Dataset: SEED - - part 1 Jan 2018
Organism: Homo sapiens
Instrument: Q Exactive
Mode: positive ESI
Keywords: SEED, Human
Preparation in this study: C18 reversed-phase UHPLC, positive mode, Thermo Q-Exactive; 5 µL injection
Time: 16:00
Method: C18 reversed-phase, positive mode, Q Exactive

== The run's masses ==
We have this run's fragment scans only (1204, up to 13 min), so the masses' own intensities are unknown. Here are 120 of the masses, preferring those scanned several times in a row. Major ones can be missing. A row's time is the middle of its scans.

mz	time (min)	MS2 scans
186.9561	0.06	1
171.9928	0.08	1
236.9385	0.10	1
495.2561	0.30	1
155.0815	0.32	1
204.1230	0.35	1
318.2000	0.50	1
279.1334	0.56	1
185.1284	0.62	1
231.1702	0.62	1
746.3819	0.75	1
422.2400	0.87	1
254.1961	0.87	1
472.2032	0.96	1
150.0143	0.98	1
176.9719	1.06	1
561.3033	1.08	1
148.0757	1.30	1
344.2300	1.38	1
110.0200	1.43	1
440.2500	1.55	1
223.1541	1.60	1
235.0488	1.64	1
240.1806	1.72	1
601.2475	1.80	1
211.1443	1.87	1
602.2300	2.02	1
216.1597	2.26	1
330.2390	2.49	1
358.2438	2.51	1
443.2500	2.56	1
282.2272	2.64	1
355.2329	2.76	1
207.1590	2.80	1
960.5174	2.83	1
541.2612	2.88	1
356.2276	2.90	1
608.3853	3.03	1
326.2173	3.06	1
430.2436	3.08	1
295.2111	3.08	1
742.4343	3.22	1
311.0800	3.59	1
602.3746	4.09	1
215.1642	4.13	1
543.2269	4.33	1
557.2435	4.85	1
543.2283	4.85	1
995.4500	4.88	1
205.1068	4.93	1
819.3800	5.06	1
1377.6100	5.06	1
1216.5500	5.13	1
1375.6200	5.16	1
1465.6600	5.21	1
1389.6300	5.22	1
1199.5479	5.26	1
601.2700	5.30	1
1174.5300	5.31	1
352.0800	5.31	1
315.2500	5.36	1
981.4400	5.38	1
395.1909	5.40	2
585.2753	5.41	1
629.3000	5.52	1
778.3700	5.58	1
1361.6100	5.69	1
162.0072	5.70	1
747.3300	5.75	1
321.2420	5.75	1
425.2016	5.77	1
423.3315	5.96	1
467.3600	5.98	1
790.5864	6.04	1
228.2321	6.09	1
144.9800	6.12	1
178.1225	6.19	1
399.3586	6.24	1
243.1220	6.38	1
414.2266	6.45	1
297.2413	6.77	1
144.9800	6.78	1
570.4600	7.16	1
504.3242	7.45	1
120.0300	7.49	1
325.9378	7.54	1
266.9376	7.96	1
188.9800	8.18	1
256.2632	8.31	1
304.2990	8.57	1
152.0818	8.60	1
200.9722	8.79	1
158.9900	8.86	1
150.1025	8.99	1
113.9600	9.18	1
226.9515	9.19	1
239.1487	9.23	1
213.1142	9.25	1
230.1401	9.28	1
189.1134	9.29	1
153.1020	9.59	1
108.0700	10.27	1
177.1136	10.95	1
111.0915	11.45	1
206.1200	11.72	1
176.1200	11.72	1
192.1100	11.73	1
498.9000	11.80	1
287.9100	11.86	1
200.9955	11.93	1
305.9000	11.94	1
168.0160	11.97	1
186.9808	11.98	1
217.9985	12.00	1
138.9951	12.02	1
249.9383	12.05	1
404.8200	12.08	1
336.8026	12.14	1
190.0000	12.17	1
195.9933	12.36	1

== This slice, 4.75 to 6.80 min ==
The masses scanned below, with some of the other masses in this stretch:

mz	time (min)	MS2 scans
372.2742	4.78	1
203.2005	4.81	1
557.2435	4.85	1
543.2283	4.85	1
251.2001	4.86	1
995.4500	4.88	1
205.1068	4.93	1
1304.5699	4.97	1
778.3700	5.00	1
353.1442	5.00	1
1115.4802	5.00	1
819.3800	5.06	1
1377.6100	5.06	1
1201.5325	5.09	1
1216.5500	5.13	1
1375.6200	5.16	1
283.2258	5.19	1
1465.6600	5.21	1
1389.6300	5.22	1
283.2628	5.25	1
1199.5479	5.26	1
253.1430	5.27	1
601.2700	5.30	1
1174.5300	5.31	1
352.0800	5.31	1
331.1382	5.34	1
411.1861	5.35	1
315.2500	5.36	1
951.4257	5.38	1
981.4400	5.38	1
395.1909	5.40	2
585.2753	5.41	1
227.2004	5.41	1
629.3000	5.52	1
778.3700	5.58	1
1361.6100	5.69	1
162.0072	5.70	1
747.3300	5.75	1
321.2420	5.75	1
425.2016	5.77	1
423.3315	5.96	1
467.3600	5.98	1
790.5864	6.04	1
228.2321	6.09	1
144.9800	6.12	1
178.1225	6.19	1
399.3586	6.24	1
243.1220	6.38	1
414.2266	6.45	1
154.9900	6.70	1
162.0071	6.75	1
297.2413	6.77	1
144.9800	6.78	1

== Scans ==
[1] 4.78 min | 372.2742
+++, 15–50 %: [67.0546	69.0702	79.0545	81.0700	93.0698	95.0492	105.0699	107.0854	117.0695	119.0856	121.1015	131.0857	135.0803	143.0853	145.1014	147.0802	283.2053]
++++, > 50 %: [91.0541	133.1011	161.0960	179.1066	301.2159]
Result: The ion is C20H38NO5+. (p = 1.00). Class: Fatty Acyls.
Fragment ions:
  67.0546: C5H7+
  69.0702: C5H9+
  79.0545: C6H7+
  81.0700: C6H9+
  91.0541: C7H7+
  93.0698: C7H9+
  95.0492: C6H7O+
  105.0699: C8H9+
  107.0854: C8H11+
  117.0695: C9H9+
  119.0856: C9H11+
  121.1015: C9H13+
  131.0857: C10H11+
  133.1011: C10H13+
  135.0803: C9H11O+
  143.0853: C11H11+
  145.1014: C11H13+
  147.0802: C10H11O+
  161.0960: C11H13O+
  179.1066: C11H15O2+
  283.2053: C20H27O+
  301.2159: C20H29O2+

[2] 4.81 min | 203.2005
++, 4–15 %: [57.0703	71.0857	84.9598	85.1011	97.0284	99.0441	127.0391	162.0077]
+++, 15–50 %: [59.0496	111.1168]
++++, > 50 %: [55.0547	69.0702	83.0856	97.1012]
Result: C12H27O2+; most likely C12H26O2 as [M+H]+. No structure assigned. (p = 0.98).
Fragment ions:
  55.0547: C4H7+
  57.0703: C4H9+
  59.0496: C3H7O+
  69.0702: C5H9+
  71.0857: C5H11+
  83.0856: C6H11+
  85.1011: C6H13+
  97.1012: C7H13+
  111.1168: C8H15+

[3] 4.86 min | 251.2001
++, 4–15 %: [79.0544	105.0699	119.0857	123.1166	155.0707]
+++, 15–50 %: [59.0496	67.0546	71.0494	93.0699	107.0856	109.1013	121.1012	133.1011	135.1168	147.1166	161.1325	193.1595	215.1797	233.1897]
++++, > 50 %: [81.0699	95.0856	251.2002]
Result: The ion is C16H27O2+. (p = 1.00). Class: Fatty Acyls.
Fragment ions:
  59.0496: C3H7O+
  67.0546: C5H7+
  71.0494: C4H7O+
  79.0544: C6H7+
  81.0699: C6H9+
  93.0699: C7H9+
  95.0856: C7H11+
  105.0699: C8H9+
  107.0856: C8H11+
  109.1013: C8H13+
  119.0857: C9H11+
  121.1012: C9H13+
  123.1166: C9H15+
  133.1011: C10H13+
  135.1168: C10H15+
  147.1166: C11H15+
  161.1325: C12H17+ (loss of C4H10O2)
  193.1595: C13H21O+ (loss of C3H6O)
  215.1797: C16H23+ (loss of 2 H2O)
  233.1897: C16H25O+ (loss of H2O)
  251.2002: C16H27O2+ precursor

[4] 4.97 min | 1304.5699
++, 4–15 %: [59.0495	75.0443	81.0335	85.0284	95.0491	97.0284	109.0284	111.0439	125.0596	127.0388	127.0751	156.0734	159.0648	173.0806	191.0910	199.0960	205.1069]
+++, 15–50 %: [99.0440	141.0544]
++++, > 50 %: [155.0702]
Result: Fragments with one fitting formula: 155.0702 C8H11O3+, 141.0544 C7H9O3+, 127.0751 C7H11O2+, 125.0596 C7H9O2+, 111.0439 C6H7O2+, 109.0284 C6H5O2+, 99.0440 C5H7O2+, 95.0491 C6H7O+, 81.0335 C5H5O+. Formula: undetermined. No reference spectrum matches.

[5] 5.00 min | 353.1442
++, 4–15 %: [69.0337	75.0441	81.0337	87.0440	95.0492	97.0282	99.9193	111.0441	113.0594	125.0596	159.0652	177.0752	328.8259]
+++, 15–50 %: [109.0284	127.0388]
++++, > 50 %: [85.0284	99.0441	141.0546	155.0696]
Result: The ion is C14H25O10+. (p = 0.94).
Fragment ions:
  69.0337: C4H5O+
  75.0441: C3H7O2+
  81.0337: C5H5O+
  85.0284: C4H5O2+
  87.0440: C4H7O2+
  95.0492: C6H7O+
  97.0282: C5H5O2+
  99.0441: C5H7O2+
  109.0284: C6H5O2+
  111.0441: C6H7O2+
  113.0594: C6H9O2+
  125.0596: C7H9O2+
  127.0388: C6H7O3+
  141.0546: C7H9O3+
  155.0696: C8H11O3+
  159.0652: C7H11O4+
  177.0752: C7H13O5+

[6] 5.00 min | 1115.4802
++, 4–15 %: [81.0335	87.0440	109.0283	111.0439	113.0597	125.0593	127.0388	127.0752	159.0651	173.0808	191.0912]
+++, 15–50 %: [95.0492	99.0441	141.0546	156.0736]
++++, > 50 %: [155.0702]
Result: Fragments with one fitting formula: 159.0651 C7H11O4+, 155.0702 C8H11O3+, 141.0546 C7H9O3+, 127.0388 C6H7O3+, 111.0439 C6H7O2+, 109.0283 C6H5O2+, 99.0441 C5H7O2+, 95.0492 C6H7O+, 87.0440 C4H7O2+, 81.0335 C5H5O+. Formula: undetermined. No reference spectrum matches.

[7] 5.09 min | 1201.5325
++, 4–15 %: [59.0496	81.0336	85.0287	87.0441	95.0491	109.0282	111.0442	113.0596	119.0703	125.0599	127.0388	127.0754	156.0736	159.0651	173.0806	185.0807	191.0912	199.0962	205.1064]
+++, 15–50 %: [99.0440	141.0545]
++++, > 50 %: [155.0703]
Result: Fragments with one fitting formula: 155.0703 C8H11O3+, 141.0545 C7H9O3+, 127.0754 C7H11O2+, 127.0388 C6H7O3+, 125.0599 C7H9O2+, 119.0703 C5H11O3+, 113.0596 C6H9O2+, 111.0442 C6H7O2+, 109.0282 C6H5O2+, 99.0440 C5H7O2+, 95.0491 C6H7O+, 87.0441 C4H7O2+, 85.0287 C4H5O2+, 81.0336 C5H5O+, 59.0496 C3H7O+. Formula: undetermined. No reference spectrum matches.

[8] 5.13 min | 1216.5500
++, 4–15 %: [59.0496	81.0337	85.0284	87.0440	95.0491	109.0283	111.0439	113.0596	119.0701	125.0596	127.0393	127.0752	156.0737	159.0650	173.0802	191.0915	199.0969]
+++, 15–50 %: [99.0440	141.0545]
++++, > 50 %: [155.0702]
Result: Fragments with one fitting formula: 155.0702 C8H11O3+, 141.0545 C7H9O3+, 127.0752 C7H11O2+, 125.0596 C7H9O2+, 119.0701 C5H11O3+, 113.0596 C6H9O2+, 111.0439 C6H7O2+, 109.0283 C6H5O2+, 99.0440 C5H7O2+, 95.0491 C6H7O+, 87.0440 C4H7O2+, 85.0284 C4H5O2+, 81.0337 C5H5O+, 59.0496 C3H7O+. Formula: undetermined. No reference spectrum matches.

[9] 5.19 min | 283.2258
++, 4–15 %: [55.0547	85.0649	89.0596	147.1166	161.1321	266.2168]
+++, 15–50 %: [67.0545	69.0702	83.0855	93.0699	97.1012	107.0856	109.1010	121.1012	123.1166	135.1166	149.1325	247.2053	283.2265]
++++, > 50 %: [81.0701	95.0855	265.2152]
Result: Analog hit: FA 18:2;O | [M+H]+ | delta -14.0157 | -CH2. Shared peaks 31, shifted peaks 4. Formula C17H30O3, [M+H]+. Suggests one CH2 fewer (demethylated form or lower homolog). The scaffold is a hypothesis.
Fragment ions:
  55.0547: C4H7+
  67.0545: C5H7+
  69.0702: C5H9+
  81.0701: C6H9+
  83.0855: C6H11+
  85.0649: C5H9O+
  93.0699: C7H9+
  95.0855: C7H11+
  97.1012: C7H13+
  107.0856: C8H11+
  109.1010: C8H13+
  121.1012: C9H13+
  123.1166: C9H15+
  135.1166: C10H15+
  147.1166: C11H15+
  149.1325: C11H17+
  247.2053: C17H27O+ (loss of 2 H2O)
  265.2152: C17H29O2+ (loss of H2O)
  283.2265: C17H31O3+ precursor

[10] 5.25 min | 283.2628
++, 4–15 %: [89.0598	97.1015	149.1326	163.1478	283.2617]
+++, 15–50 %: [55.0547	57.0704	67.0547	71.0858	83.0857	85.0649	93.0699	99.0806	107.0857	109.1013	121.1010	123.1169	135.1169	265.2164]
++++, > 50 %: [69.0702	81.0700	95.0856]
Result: C18H35O2+; most likely C18H34O2 as [M+H]+. No structure assigned. (p = 0.80).
Fragment ions:
  55.0547: C4H7+
  57.0704: C4H9+
  67.0547: C5H7+
  69.0702: C5H9+
  71.0858: C5H11+
  81.0700: C6H9+
  83.0857: C6H11+
  85.0649: C5H9O+
  93.0699: C7H9+
  95.0856: C7H11+
  97.1015: C7H13+
  99.0806: C6H11O+
  107.0857: C8H11+
  109.1013: C8H13+
  121.1010: C9H13+
  123.1169: C9H15+
  135.1169: C10H15+
  149.1326: C11H17+
  283.2617: C18H35O2+ precursor

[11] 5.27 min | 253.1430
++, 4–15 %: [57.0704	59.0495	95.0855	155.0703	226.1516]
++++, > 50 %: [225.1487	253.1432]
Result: C14H21O4+; most likely C14H20O4 as [M+H]+. No structure assigned. (p = 0.93).
Fragment ions:
  57.0704: C4H9+
  59.0495: C3H7O+
  95.0855: C7H11+
  155.0703: C8H11O3+ (loss of C6H10O)
  225.1487: C13H21O3+ (loss of CO)
  253.1432: C14H21O4+ precursor
Candidates for C14H20O4 [M+H]+, with the chance of each:
  CCCCCCCc1cc(OC)c(C=O)c(=O)o1 (in silico): 0.08
  3,5-ditert-butyl-4-hydroxy-6-oxopyran-2-carbaldehyde, CC(C)(C)c1c(C=O)oc(=O)c(C(C)(C)C)c1O: 0.04
  something else: 0.88

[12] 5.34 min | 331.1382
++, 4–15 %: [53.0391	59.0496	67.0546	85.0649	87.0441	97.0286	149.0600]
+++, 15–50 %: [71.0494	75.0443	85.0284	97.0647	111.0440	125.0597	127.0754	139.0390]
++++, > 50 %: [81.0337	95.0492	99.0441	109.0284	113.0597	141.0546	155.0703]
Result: Tentative composition C15H23O8+. (p = 0.59).
Fragment ions:
  53.0391: C4H5+
  59.0496: C3H7O+
  67.0546: C5H7+
  71.0494: C4H7O+
  75.0443: C3H7O2+
  81.0337: C5H5O+
  85.0284: C4H5O2+
  85.0649: C5H9O+
  87.0441: C4H7O2+
  95.0492: C6H7O+
  97.0286: C5H5O2+
  97.0647: C6H9O+
  99.0441: C5H7O2+
  109.0284: C6H5O2+
  111.0440: C6H7O2+
  113.0597: C6H9O2+
  125.0597: C7H9O2+
  127.0754: C7H11O2+
  139.0390: C7H7O3+
  141.0546: C7H9O3+
  149.0600: C9H9O2+
  155.0703: C8H11O3+

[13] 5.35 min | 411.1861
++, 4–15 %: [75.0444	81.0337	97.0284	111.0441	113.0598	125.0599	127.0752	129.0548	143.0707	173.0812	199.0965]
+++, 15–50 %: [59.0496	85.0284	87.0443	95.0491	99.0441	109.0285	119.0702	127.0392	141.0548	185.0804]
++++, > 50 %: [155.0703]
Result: Tentative composition C17H31O11+. (p = 0.79).
Fragment ions:
  59.0496: C3H7O+
  75.0444: C3H7O2+
  81.0337: C5H5O+
  85.0284: C4H5O2+
  87.0443: C4H7O2+
  95.0491: C6H7O+
  97.0284: C5H5O2+
  99.0441: C5H7O2+
  109.0285: C6H5O2+
  111.0441: C6H7O2+
  113.0598: C6H9O2+
  119.0702: C5H11O3+
  125.0599: C7H9O2+
  127.0392: C6H7O3+
  127.0752: C7H11O2+
  129.0548: C6H9O3+
  141.0548: C7H9O3+
  143.0707: C7H11O3+
  155.0703: C8H11O3+
  173.0812: C8H13O4+
  185.0804: C9H13O4+
  199.0965: C10H15O4+

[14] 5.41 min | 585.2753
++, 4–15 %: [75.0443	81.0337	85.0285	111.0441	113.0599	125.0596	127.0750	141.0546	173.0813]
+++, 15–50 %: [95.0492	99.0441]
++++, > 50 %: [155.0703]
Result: Tentative composition C25H45O15+. (p = 0.77).
Fragment ions:
  75.0443: C3H7O2+
  81.0337: C5H5O+
  85.0285: C4H5O2+
  95.0492: C6H7O+
  99.0441: C5H7O2+
  111.0441: C6H7O2+
  113.0599: C6H9O2+
  125.0596: C7H9O2+
  127.0750: C7H11O2+
  141.0546: C7H9O3+
  155.0703: C8H11O3+
  173.0813: C8H13O4+

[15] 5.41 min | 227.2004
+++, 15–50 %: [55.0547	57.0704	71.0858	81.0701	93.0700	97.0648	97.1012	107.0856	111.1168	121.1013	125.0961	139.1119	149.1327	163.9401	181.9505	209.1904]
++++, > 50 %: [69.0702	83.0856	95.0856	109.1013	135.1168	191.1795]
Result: The ion is C14H27O2+. (p = 1.00).
Fragment ions:
  55.0547: C4H7+
  57.0704: C4H9+
  69.0702: C5H9+
  71.0858: C5H11+
  81.0701: C6H9+
  83.0856: C6H11+
  93.0700: C7H9+
  95.0856: C7H11+
  97.0648: C6H9O+
  97.1012: C7H13+
  107.0856: C8H11+
  109.1013: C8H13+
  111.1168: C8H15+
  121.1013: C9H13+
  125.0961: C8H13O+
  139.1119: C9H15O+ (loss of C5H12O)
  149.1327: C11H17+
  191.1795: C14H23+ (loss of 2 H2O)
  209.1904: C14H25O+ (loss of H2O)

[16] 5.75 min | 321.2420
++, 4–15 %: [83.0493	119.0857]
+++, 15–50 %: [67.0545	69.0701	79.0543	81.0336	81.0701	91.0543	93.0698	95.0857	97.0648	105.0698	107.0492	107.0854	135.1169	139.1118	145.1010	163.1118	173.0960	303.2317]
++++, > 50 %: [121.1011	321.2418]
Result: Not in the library, but it fragments like Dihydrotestosterone (CC12CCC3C(CCC4CC(=O)CCC43C)C1CCC2O) offset by +30.0106 = +CH2O. (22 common, 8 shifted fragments) That gives C20H32O3 ([M+H]+). The link is tentative.
Fragment ions:
  67.0545: C5H7+
  69.0701: C5H9+
  79.0543: C6H7+
  81.0701: C6H9+
  83.0493: C5H7O+
  91.0543: C7H7+
  93.0698: C7H9+
  95.0857: C7H11+
  97.0648: C6H9O+
  105.0698: C8H9+
  107.0492: C7H7O+
  107.0854: C8H11+
  119.0857: C9H11+
  121.1011: C9H13+
  135.1169: C10H15+
  139.1118: C9H15O+
  145.1010: C11H13+
  163.1118: C11H15O+
  173.0960: C12H13O+
  321.2418: C20H33O3+ precursor

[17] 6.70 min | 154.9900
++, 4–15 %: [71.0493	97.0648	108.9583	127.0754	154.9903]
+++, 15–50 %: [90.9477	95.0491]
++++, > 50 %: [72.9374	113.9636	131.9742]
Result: Likely inorganic or metal-containing ion. (p = 0.80)

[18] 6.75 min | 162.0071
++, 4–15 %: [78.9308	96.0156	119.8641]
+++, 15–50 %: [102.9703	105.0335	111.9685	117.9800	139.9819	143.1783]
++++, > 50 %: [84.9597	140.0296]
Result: Likely inorganic or metal-containing ion. (p = 0.80)

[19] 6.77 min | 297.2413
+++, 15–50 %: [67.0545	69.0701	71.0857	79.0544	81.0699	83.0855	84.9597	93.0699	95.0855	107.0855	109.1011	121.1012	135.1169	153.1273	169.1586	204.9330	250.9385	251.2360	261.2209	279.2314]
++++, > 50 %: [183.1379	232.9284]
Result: Tentative composition C18H33O3+. (p = 0.76).
Fragment ions:
  67.0545: C5H7+
  69.0701: C5H9+
  71.0857: C5H11+
  79.0544: C6H7+
  81.0699: C6H9+
  83.0855: C6H11+
  93.0699: C7H9+
  95.0855: C7H11+
  107.0855: C8H11+
  109.1011: C8H13+
  121.1012: C9H13+
  135.1169: C10H15+
  153.1273: C10H17O+
  169.1586: C11H21O+
  183.1379: C11H19O2+
  251.2360: C17H31O+ (loss of CH2O2)
  261.2209: C18H29O+ (loss of 2 H2O)
  279.2314: C18H31O2+ (loss of H2O)

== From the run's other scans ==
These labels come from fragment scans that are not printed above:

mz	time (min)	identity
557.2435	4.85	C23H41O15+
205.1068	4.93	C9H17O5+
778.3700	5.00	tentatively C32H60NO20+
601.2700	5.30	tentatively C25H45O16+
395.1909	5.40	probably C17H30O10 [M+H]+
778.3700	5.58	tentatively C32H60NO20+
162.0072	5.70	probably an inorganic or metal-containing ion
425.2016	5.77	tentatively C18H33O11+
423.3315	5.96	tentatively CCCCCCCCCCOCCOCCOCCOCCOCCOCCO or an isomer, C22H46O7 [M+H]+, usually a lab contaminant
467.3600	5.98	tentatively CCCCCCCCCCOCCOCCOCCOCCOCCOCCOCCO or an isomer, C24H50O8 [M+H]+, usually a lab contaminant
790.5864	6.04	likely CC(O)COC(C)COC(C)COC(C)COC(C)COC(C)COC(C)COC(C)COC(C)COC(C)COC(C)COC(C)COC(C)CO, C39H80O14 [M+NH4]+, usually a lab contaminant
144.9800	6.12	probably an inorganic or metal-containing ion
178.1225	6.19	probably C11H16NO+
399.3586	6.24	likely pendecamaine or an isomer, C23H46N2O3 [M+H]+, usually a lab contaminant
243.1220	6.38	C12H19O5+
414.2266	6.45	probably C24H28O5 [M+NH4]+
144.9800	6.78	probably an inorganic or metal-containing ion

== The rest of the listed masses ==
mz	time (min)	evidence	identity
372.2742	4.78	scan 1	C20H38NO5+
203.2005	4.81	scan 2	probably C12H26O2 [M+H]+
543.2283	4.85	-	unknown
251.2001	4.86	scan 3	C16H27O2+
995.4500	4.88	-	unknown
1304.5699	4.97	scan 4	unknown
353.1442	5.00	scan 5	C14H25O10+
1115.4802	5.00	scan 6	unknown
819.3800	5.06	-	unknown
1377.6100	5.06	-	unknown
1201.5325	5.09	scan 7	unknown
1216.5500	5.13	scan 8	unknown
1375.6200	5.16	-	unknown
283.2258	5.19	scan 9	probably C17H30O3 [M+H]+
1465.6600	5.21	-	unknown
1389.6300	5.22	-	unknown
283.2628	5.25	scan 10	probably C18H34O2 [M+H]+
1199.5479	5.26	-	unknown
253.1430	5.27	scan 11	probably C14H20O4 [M+H]+
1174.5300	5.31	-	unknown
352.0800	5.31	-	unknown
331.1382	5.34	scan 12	tentatively C15H23O8+
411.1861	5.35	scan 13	tentatively C17H31O11+
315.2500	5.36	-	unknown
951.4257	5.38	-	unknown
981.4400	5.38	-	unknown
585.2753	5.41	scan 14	tentatively C25H45O15+
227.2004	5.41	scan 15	C14H27O2+
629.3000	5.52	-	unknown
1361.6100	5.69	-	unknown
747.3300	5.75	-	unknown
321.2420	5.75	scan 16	probably C20H32O3 [M+H]+
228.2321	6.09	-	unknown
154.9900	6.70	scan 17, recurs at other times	probably an inorganic or metal-containing ion (perhaps background, or a peak's tail)
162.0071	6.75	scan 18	probably an inorganic or metal-containing ion
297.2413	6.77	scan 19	tentatively C18H33O3+